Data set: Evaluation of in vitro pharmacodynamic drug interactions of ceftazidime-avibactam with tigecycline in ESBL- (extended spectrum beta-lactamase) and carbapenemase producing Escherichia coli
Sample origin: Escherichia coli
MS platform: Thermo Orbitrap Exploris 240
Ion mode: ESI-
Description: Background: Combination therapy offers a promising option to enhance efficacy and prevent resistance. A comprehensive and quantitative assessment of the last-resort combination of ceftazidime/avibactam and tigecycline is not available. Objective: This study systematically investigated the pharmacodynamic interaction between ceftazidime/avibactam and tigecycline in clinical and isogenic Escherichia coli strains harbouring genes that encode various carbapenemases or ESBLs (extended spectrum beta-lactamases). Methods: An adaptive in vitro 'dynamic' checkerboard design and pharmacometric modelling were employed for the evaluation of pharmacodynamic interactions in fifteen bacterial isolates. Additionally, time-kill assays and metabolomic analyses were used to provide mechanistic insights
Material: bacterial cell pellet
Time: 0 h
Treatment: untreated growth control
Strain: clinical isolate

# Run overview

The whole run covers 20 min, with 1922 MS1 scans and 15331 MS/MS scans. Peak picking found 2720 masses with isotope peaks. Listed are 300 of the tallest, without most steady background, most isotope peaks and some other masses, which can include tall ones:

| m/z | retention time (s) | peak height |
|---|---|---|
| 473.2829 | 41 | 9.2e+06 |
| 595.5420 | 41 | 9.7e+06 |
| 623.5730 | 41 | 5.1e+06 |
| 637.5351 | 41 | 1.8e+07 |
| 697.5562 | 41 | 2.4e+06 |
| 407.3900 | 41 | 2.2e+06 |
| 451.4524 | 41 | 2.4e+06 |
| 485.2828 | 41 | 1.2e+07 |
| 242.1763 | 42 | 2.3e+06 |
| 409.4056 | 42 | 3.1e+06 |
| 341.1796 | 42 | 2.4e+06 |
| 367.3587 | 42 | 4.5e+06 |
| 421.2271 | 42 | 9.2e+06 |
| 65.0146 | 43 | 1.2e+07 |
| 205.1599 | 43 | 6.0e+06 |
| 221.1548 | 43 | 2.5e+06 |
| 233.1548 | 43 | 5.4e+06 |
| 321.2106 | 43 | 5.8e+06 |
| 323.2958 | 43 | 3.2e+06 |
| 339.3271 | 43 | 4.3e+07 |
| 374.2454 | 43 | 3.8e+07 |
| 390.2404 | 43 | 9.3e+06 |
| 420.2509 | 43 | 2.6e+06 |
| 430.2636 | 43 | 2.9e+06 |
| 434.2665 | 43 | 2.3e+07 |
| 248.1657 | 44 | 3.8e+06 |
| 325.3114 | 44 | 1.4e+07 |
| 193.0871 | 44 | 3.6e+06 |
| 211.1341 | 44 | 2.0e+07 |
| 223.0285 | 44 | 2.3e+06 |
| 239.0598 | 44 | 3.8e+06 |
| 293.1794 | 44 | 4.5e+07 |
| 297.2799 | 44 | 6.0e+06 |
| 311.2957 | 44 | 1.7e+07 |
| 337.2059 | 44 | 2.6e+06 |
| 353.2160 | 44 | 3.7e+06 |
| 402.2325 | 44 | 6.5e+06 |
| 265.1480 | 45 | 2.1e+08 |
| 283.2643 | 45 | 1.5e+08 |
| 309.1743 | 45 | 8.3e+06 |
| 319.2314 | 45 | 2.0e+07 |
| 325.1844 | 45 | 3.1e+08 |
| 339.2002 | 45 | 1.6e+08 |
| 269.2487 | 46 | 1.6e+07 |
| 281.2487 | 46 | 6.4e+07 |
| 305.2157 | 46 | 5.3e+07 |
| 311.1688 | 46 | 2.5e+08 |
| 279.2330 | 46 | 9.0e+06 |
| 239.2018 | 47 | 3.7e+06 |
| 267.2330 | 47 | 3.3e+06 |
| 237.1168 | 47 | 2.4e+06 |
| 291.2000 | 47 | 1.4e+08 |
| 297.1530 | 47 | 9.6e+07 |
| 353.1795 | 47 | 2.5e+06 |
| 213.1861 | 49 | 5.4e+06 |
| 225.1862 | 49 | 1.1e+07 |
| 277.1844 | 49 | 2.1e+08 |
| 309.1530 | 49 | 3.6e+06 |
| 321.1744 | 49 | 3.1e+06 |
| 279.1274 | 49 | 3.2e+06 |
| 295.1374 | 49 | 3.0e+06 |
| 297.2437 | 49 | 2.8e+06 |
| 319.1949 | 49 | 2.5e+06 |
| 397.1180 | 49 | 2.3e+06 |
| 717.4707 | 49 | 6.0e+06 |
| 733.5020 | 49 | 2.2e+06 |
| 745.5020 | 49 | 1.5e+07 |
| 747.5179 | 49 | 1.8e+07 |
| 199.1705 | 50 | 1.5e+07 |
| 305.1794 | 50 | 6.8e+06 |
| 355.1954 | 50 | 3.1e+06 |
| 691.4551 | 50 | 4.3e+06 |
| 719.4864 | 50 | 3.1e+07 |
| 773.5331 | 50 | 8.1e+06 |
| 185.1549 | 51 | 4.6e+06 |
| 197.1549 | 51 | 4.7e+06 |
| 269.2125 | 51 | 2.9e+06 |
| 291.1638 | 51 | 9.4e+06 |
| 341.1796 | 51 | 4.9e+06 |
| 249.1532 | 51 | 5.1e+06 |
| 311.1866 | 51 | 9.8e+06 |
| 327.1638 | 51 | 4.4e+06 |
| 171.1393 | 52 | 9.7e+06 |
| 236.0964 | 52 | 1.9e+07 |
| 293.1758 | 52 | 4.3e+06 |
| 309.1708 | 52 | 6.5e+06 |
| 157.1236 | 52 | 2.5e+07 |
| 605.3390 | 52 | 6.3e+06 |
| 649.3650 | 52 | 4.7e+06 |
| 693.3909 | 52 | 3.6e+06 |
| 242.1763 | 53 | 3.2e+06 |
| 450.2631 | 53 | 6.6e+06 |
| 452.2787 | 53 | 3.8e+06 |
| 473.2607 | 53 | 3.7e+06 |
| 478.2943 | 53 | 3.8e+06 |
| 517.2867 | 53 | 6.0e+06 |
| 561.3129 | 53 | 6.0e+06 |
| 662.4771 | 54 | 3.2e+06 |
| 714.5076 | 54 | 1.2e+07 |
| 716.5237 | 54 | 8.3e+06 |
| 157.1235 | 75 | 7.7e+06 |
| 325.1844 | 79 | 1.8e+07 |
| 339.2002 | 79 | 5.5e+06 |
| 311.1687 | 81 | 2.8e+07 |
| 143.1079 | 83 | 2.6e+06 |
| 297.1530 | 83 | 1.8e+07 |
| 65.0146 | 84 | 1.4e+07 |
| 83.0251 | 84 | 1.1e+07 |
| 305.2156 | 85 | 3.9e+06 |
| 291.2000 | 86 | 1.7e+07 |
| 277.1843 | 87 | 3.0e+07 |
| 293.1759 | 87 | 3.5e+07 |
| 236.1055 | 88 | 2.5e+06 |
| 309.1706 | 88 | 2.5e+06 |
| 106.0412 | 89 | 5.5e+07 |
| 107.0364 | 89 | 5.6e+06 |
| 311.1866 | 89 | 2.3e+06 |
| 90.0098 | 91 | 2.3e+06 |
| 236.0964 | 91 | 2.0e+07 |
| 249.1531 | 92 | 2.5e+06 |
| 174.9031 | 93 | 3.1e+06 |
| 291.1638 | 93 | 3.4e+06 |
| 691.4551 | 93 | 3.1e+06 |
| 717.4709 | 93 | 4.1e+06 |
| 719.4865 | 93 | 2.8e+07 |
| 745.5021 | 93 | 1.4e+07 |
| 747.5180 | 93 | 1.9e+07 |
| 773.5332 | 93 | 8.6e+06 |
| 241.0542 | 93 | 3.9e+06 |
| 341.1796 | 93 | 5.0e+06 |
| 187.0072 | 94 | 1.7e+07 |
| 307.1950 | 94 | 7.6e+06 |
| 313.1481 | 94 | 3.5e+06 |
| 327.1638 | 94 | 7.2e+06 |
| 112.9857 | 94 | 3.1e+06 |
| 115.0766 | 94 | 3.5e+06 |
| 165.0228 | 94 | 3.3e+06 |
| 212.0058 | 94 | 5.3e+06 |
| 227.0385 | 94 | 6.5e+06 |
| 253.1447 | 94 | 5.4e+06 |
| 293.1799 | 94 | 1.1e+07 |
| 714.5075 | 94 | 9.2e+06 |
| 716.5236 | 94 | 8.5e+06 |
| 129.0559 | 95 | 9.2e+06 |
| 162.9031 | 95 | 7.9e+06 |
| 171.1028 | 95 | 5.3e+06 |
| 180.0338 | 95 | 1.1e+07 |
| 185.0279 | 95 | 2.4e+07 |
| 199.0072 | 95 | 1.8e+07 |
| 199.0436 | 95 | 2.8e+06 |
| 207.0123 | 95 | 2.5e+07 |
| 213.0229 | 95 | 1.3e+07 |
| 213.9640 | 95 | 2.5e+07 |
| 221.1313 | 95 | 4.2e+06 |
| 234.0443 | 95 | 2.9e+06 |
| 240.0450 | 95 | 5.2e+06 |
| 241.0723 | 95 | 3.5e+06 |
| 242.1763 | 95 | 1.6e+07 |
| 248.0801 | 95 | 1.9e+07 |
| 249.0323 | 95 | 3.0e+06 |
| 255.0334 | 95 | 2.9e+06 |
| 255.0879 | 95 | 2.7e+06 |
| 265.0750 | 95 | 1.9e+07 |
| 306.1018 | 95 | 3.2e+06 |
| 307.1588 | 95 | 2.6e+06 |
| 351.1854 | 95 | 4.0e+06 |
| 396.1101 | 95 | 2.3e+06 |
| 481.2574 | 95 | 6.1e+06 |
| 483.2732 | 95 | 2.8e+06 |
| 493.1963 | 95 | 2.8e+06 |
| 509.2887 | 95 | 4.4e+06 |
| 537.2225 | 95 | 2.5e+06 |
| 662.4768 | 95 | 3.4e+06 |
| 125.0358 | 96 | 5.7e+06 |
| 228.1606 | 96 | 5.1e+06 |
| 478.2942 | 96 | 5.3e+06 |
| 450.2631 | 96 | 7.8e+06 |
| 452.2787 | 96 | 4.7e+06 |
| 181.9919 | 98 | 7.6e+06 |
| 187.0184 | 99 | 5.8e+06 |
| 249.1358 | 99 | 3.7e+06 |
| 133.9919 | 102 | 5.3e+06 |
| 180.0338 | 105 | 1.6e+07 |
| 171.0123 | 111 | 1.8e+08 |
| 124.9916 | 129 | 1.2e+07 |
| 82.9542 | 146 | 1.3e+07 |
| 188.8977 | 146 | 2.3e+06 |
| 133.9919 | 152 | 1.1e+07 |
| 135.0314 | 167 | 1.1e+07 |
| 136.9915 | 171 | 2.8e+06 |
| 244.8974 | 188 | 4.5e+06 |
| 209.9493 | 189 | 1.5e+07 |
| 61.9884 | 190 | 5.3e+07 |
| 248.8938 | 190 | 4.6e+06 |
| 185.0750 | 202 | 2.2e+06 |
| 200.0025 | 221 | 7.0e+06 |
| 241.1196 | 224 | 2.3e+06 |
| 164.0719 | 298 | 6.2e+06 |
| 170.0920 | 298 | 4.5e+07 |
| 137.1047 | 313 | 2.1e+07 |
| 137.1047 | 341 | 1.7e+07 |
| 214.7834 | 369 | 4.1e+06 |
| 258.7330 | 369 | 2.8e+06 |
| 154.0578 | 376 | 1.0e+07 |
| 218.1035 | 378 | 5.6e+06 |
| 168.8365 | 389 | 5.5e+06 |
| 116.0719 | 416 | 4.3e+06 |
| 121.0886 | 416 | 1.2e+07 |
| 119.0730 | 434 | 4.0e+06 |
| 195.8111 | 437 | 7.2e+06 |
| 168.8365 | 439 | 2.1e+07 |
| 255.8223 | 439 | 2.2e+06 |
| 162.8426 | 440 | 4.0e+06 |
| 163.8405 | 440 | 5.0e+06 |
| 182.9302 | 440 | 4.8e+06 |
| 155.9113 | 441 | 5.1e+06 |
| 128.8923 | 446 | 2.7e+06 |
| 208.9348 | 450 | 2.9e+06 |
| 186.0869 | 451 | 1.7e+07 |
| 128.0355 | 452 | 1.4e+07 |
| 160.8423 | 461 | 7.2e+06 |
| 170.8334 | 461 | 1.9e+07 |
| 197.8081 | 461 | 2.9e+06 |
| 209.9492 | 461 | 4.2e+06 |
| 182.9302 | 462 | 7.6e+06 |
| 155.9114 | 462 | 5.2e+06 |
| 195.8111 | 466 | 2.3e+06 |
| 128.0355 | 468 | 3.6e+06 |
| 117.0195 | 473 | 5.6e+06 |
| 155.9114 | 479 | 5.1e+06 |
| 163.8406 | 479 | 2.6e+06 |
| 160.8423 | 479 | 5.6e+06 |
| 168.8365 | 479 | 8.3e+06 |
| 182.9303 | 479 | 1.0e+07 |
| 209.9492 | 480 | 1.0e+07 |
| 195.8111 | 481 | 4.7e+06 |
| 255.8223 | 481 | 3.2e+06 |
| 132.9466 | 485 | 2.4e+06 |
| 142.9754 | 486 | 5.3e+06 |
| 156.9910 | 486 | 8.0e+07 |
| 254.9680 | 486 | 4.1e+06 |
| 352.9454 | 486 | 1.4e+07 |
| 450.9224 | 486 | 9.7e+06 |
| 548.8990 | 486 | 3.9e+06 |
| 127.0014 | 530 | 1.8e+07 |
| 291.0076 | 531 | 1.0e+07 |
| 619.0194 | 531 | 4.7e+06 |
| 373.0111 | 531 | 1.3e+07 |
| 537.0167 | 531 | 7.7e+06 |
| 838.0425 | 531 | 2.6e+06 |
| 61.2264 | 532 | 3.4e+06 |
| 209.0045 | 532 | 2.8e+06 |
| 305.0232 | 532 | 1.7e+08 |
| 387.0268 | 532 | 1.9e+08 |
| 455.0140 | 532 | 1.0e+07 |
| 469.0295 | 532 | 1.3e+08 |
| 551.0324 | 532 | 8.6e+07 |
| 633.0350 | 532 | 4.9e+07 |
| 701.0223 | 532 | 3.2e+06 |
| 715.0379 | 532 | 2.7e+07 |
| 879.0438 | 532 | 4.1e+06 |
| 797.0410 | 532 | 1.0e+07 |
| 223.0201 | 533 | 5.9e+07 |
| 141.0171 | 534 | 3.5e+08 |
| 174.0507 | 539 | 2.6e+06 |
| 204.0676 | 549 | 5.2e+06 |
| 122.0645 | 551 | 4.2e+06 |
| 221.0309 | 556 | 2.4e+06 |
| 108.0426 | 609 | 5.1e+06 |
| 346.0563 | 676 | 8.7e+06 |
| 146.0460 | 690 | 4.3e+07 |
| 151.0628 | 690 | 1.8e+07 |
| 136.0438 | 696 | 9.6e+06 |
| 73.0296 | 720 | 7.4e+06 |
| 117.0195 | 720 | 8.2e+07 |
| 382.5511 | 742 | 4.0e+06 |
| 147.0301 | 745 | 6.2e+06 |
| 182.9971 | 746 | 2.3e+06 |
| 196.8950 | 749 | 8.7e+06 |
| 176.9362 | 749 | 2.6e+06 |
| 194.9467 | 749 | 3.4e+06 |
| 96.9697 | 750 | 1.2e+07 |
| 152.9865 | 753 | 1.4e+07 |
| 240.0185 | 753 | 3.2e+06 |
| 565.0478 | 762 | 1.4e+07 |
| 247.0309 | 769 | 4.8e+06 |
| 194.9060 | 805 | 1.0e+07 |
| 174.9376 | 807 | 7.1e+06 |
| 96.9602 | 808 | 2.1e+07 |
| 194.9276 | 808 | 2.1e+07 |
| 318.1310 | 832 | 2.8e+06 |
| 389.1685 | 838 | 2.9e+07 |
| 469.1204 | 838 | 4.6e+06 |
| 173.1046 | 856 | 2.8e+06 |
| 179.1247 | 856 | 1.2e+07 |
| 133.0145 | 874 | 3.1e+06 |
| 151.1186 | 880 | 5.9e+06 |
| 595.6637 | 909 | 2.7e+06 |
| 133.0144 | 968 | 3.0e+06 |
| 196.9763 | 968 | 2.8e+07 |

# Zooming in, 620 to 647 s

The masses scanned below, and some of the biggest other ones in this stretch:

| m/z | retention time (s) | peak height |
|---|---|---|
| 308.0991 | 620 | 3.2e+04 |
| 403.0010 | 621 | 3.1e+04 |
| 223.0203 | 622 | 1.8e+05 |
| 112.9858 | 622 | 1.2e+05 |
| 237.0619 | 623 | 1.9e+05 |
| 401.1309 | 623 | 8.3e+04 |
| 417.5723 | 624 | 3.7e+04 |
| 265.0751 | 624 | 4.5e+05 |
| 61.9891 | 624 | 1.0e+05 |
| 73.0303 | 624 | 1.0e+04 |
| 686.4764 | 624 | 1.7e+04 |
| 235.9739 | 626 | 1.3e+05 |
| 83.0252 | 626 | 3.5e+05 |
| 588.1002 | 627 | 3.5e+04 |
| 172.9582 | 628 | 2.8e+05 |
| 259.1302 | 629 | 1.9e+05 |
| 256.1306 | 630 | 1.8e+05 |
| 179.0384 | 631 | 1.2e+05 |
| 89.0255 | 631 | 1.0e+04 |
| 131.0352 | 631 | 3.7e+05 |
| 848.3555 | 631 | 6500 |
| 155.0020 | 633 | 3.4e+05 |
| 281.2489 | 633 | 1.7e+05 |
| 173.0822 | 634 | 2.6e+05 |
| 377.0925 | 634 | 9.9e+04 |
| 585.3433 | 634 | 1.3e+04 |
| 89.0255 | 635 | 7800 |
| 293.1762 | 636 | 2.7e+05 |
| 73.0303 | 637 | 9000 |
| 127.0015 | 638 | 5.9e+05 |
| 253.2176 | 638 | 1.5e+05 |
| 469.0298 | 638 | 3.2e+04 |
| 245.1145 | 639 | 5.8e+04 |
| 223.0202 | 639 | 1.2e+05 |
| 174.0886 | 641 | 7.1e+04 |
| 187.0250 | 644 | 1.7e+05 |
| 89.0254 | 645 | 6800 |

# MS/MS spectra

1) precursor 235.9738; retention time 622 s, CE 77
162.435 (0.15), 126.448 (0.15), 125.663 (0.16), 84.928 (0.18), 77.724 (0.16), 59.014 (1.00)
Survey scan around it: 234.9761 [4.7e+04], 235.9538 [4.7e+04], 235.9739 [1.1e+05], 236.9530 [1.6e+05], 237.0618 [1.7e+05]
Reads as inorganic or metal-containing ion. A better scan would help confirm this.

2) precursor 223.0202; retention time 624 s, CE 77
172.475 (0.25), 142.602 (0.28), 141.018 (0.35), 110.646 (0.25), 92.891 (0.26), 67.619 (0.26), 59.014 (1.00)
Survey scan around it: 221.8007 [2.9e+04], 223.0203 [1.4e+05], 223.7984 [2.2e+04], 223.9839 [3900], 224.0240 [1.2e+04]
Reads as salt cluster ion (C6H9O6Na2-). A better scan would help confirm this.

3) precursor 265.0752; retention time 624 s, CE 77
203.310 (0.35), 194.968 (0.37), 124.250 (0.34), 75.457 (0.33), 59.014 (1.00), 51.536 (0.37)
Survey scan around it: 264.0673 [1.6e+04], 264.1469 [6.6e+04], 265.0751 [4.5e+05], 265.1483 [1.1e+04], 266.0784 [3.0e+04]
Best ion formula, uncertain: C10H17O6S-. A better scan would help confirm this. Much of the strong signal is not assigned to this ion.

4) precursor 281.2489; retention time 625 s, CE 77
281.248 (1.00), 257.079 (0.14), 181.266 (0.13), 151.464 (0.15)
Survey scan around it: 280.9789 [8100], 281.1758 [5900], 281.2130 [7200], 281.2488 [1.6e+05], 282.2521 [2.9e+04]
Composition C18H33O2-; not identified further. A better scan would help confirm this.

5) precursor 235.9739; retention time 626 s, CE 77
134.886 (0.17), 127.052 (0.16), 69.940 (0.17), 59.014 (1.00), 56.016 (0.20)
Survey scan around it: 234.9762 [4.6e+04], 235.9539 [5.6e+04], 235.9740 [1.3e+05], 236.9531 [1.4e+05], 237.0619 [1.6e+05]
Reads as inorganic or metal-containing ion. A better scan would help confirm this.

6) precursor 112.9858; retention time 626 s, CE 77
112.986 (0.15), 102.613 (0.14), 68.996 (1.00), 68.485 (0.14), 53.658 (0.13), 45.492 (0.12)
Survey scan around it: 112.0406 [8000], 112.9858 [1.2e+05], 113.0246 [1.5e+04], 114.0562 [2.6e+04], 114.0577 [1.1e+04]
Likely Trifluoroacetic acid, O=C(O)C(F)(F)F (C2HF3O2, [M-H]-). Class: Carboxylic acids and derivatives. A better scan would help confirm this.
Fragment ions:
- 112.986 = precursor
- 68.996 = CF3- loss of CO2
Chance of each structure for C2HF3O2 [M-H]-:
- Trifluoroacetic acid, O=C(O)C(F)(F)F: 78%
- none of these: 22%

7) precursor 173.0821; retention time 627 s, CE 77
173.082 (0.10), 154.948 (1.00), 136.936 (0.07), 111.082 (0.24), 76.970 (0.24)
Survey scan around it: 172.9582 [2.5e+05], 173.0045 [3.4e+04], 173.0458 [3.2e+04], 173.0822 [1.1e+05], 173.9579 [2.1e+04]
Ion C8H13O4-, likely [M-H]- of C8H14O4; structure open. Much of the strong signal is not assigned to this ion. The spectrum may be mixed.

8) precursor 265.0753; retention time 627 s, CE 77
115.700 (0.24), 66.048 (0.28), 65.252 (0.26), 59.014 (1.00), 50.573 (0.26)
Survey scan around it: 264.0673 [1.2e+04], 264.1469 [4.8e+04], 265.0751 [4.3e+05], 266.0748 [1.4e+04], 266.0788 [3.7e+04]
Best ion formula, uncertain: C10H17O6S-. A better scan would help confirm this.
Fragment ions:
- 59.014 = C2H3O2-

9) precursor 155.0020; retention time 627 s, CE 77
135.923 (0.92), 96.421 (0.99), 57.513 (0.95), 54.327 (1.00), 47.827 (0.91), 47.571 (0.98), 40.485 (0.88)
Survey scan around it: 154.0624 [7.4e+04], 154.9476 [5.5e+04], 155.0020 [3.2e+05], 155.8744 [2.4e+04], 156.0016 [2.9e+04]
Best ion formula, uncertain: C3H7O5S-. A better scan would help confirm this. Much of the strong signal is not assigned to this ion.

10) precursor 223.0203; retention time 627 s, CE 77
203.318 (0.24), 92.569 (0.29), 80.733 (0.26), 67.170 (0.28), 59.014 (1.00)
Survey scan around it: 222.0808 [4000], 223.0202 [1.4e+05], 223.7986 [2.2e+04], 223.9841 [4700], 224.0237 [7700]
Reads as salt cluster ion (C6H9O6Na2-). A better scan would help confirm this.

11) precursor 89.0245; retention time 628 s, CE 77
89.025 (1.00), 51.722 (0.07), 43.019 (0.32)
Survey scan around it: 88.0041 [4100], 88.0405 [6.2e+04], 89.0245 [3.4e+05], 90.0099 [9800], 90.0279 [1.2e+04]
Composition C3H5O3-; not identified further. A better scan would help confirm this.
Fragment ions:
- 89.025 = precursor
- 43.019 = C2H3O- loss of CH2O2

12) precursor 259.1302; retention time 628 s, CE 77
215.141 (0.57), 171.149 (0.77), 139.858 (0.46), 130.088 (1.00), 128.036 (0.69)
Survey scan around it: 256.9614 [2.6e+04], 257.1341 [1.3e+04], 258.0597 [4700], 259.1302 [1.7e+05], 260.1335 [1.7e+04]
Best ion formula, uncertain: C11H19N2O5-. A better scan would help confirm this.

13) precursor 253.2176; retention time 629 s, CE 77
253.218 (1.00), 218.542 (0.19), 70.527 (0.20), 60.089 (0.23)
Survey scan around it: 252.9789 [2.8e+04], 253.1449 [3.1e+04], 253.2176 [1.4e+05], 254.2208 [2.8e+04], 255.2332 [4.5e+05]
Composition C16H29O2-; not identified further. A better scan would help confirm this.

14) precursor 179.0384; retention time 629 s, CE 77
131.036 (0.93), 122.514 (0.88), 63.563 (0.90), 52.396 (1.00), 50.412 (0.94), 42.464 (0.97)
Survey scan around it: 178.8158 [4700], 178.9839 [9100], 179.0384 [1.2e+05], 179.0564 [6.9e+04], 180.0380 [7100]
Best ion formula, uncertain: C6H11O4S-. A better scan would help confirm this. Much of the strong signal is not assigned to this ion.

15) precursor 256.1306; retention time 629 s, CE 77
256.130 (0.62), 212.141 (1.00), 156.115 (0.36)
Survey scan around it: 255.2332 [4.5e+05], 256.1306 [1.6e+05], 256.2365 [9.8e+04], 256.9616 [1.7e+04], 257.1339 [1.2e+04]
Ion C11H18N3O4-, likely [M-H]- of C11H19N3O4; structure open.
Fragment ions:
- 256.130 = precursor
- 212.141 = C10H18N3O2- loss of CO2
- 156.115 = C7H14N3O-

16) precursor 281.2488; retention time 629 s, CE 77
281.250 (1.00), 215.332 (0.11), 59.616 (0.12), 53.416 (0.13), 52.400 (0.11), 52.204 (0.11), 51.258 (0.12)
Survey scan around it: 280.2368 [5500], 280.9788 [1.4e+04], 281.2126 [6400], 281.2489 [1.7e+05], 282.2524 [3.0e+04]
Composition C18H33O2-; not identified further. A better scan would help confirm this.

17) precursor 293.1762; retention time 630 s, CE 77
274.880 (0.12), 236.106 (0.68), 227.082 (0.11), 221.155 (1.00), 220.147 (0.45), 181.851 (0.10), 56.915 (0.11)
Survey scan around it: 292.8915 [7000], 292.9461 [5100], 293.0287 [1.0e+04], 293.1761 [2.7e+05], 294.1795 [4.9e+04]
Candidate ion formulas, none certain: C17H25O4-, score 0.85.

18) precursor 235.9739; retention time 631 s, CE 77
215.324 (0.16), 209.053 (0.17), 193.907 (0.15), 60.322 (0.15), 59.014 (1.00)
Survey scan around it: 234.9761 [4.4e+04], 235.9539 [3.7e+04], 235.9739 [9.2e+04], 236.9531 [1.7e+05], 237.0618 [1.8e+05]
Reads as inorganic or metal-containing ion. A better scan would help confirm this.

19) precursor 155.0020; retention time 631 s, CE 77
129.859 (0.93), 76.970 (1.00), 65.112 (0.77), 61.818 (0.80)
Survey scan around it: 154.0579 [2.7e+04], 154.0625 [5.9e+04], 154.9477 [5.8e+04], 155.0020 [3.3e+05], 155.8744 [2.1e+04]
Best ion formula, uncertain: C3H7O5S-. A better scan would help confirm this.

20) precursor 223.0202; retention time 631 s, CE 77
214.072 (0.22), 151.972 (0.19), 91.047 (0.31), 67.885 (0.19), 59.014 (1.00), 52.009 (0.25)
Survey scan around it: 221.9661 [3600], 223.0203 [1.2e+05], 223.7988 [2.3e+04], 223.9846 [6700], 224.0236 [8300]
Reads as salt cluster ion (C6H9O6Na2-). A better scan would help confirm this.

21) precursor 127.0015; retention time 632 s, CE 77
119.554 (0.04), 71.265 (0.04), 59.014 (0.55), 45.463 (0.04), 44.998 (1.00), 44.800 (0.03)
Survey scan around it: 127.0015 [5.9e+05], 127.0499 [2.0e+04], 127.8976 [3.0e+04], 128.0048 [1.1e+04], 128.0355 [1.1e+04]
Reads as salt cluster ion (C3H4O4Na-).

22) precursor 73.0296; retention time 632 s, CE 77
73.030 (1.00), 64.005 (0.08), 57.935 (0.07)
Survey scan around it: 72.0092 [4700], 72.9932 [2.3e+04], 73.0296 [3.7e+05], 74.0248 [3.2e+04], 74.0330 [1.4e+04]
Best ion formula, uncertain: C3H5O2-. A better scan would help confirm this.

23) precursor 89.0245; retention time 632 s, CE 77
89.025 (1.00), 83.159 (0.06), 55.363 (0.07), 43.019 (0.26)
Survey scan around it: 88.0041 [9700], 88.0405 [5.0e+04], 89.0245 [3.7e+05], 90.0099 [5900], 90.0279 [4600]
Composition C3H5O3-; not identified further. A better scan would help confirm this.
Fragment ions:
- 89.025 = precursor
- 43.019 = C2H3O- loss of CH2O2

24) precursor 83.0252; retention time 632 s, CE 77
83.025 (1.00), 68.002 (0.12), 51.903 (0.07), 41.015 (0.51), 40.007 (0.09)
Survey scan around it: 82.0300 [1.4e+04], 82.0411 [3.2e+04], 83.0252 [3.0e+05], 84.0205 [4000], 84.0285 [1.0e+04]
Ion C3H3N2O-, likely [M-H]- of C3H4N2O; structure open.
Fragment ions:
- 83.025 = precursor
- 68.002 = C2N2O-•
Chance of each structure for C3H4N2O [M-H]-:
- N-cyanoacetamide, CC(=O)NC#N: 43%
- none of these: 57%

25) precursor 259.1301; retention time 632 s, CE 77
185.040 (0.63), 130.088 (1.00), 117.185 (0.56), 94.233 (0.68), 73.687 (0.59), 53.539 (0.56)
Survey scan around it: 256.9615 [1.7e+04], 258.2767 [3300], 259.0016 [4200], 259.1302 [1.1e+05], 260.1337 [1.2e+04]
Best ion formula, uncertain: C11H19N2O5-. A better scan would help confirm this. Much of the strong signal is not assigned to this ion.

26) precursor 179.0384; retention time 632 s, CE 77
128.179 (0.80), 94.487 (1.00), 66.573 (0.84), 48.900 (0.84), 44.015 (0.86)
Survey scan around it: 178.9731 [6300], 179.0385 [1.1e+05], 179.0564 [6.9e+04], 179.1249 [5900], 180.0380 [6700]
Best ion formula, uncertain: C6H11O4S-. A better scan would help confirm this. Much of the strong signal is not assigned to this ion.

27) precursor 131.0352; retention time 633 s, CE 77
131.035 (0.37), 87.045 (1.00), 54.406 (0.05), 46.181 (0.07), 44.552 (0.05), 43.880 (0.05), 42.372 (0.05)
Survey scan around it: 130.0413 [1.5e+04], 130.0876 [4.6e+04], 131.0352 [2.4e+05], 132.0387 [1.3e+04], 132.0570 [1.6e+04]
Composition C5H7O4-; not identified further. A better scan would help confirm this.
Fragment ions:
- 131.035 = precursor
- 87.045 = C4H7O2- loss of CO2

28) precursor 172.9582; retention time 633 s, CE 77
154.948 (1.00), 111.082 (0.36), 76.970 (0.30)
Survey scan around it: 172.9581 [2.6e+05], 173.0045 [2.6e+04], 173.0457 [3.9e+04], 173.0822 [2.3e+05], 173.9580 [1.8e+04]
Reads as inorganic or metal-containing ion. The spectrum may be mixed.

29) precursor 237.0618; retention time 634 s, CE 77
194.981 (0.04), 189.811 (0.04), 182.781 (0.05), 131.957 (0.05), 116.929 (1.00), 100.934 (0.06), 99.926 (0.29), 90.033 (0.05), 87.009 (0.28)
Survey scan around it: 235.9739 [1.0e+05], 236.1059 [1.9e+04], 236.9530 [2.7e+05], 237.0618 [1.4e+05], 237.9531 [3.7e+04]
Best ion formula, uncertain: C8H13O8-. Much of the strong signal is not assigned to this ion. The spectrum may be mixed.

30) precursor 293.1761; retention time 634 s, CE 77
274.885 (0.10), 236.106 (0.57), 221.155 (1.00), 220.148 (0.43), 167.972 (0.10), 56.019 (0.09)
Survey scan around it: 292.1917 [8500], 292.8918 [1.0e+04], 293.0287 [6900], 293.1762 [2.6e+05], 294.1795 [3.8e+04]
The ion is best explained as C17H25O4-.
Fragment ions:
- 236.106 = C13H16O4-•
- 221.155 = C14H21O2- loss of C3H4O2
- 220.148 = C14H20O2-•

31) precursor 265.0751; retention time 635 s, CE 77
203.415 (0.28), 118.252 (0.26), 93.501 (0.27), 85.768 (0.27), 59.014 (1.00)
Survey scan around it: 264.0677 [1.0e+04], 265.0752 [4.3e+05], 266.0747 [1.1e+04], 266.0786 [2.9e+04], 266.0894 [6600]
Composition C10H17O6S-; not identified further. A better scan would help confirm this. Much of the strong signal is not assigned to this ion.

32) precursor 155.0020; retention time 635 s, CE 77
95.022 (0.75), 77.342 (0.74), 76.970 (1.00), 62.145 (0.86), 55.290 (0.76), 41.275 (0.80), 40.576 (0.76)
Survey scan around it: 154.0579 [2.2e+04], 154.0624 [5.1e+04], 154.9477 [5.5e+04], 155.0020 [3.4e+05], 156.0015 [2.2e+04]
Best ion formula, uncertain: C3H7O5S-. A better scan would help confirm this. Much of the strong signal is not assigned to this ion.

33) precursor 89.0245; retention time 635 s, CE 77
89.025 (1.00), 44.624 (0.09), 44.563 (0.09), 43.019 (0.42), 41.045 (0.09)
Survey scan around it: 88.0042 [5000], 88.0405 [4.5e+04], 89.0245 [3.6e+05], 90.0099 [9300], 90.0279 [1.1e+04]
Composition C3H5O3-; not identified further. A better scan would help confirm this.
Fragment ions:
- 89.025 = precursor
- 43.019 = C2H3O- loss of CH2O2

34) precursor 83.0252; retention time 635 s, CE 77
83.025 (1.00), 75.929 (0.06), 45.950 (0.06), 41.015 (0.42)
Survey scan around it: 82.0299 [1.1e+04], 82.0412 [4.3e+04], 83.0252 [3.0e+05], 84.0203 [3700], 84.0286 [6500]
Composition C3H3N2O-; not identified further.
Chance of each structure for C3H4N2O [M-H]-:
- 1,3-Dihydroimidazol-2-one, O=c1[nH]cc[nH]1: 28%
- Cyanoacetamide, N#CCC(N)=O: 4%
- 4H-1,3-oxazol-5-imine, N=C1CN=CO1: 3%
- none of these: 65%

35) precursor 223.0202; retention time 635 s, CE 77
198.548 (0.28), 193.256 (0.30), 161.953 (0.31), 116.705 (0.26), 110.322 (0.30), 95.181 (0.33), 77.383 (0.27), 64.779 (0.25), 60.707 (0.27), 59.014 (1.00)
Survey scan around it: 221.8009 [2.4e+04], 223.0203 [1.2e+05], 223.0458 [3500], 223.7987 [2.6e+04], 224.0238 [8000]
Reads as salt cluster ion (C6H9O6Na2-). A better scan would help confirm this.

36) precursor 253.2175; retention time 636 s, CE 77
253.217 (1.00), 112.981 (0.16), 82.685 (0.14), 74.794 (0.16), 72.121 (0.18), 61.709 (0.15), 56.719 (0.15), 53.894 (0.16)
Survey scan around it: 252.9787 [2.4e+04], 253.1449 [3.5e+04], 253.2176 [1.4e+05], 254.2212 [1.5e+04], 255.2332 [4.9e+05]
Composition C16H29O2-; not identified further. A better scan would help confirm this. Much of the strong signal is not assigned to this ion.

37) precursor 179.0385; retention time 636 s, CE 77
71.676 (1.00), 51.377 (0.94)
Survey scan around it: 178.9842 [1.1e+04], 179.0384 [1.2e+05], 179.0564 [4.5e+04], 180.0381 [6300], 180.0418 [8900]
Best ion formula, uncertain: C6H11O4S-. A better scan would help confirm this. Much of the strong signal is not assigned to this ion.

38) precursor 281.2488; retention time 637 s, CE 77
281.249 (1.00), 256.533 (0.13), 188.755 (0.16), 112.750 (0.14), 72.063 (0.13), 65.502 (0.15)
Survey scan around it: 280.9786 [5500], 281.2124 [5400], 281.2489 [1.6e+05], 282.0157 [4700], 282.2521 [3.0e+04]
Composition C18H33O2-; not identified further. A better scan would help confirm this.

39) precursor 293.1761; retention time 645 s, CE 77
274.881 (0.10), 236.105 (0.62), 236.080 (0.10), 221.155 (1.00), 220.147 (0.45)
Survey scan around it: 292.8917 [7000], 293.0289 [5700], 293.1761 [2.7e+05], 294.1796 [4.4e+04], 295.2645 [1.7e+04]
Ion C17H25O4-, likely [M-H]- of C17H26O4; structure open.
Fragment ions:
- 236.105 = C13H16O4-•
- 221.155 = C14H21O2- loss of C3H4O2
- 220.147 = C14H20O2-•
Chance of each structure for C17H26O4 [M-H]-:
- CC(C)(C)C1=CC(O)(CCC(=O)O)C=C(C(C)(C)C)C1=O: 36%
- CCOC(=O)C1=CC(O)(C(C)(C)C)C(=O)C(C(C)(C)C)=C1: 4%
- (3,5-ditert-butyl-4-hydroxyphenyl) 3-hydroxypropanoate, CC(C)(C)c1cc(OC(=O)CCO)cc(C(C)(C)C)c1O: 4%
- none of these: 56%

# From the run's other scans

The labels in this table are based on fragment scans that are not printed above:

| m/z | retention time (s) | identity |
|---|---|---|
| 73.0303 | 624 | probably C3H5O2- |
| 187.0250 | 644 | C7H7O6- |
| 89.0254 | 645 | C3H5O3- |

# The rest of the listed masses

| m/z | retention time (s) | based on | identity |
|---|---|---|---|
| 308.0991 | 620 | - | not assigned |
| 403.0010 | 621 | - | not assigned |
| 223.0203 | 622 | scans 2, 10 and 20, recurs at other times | probably a salt cluster ion (perhaps background, or a peak's tail) |
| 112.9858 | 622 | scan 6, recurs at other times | likely Trifluoroacetic acid, C2HF3O2 [M-H]-, usually a lab contaminant (perhaps background, or a peak's tail) |
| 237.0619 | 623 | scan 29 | tentatively C8H13O8- (the spectrum may be mixed) |
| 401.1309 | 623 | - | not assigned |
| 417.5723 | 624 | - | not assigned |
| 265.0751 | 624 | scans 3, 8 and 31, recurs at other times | tentatively C10H17O6S- (the spectrum may be mixed) (perhaps background, or a peak's tail) |
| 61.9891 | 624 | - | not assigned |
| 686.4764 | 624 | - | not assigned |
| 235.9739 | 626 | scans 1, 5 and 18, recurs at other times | probably an inorganic or metal-containing ion (perhaps background, or a peak's tail) |
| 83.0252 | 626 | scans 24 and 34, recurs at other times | probably C3H4N2O [M-H]- (perhaps background, or a peak's tail) |
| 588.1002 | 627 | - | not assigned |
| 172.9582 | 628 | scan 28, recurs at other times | probably an inorganic or metal-containing ion (perhaps background, or a peak's tail) |
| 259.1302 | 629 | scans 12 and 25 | tentatively C11H19N2O5- |
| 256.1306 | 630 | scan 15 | probably C11H19N3O4 [M-H]- |
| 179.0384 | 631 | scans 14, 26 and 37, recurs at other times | tentatively C6H11O4S- (the spectrum may be mixed) (perhaps background, or a peak's tail) |
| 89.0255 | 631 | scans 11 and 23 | probably C3H5O3- |
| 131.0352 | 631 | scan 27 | probably C5H7O4- |
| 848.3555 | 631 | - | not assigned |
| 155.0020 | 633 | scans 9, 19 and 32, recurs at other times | tentatively C3H7O5S- (the spectrum may be mixed) (perhaps background, or a peak's tail) |
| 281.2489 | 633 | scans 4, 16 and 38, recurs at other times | probably C18H33O2- (perhaps background, or a peak's tail) |
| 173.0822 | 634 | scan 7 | probably C8H14O4 [M-H]- (the spectrum may be mixed) |
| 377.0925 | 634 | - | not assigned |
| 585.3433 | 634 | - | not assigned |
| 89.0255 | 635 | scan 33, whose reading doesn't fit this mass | not assigned |
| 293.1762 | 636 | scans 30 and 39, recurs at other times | probably C17H26O4 [M-H]- (perhaps background, or a peak's tail) |
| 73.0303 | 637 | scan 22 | tentatively C3H5O2- |
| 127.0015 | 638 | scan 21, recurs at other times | probably a salt cluster ion (perhaps background, or a peak's tail) |
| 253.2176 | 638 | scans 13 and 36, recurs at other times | probably C16H29O2- (perhaps background, or a peak's tail) |
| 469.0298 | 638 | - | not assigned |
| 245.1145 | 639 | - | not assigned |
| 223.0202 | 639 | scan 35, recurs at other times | probably a salt cluster ion (perhaps background, or a peak's tail) |
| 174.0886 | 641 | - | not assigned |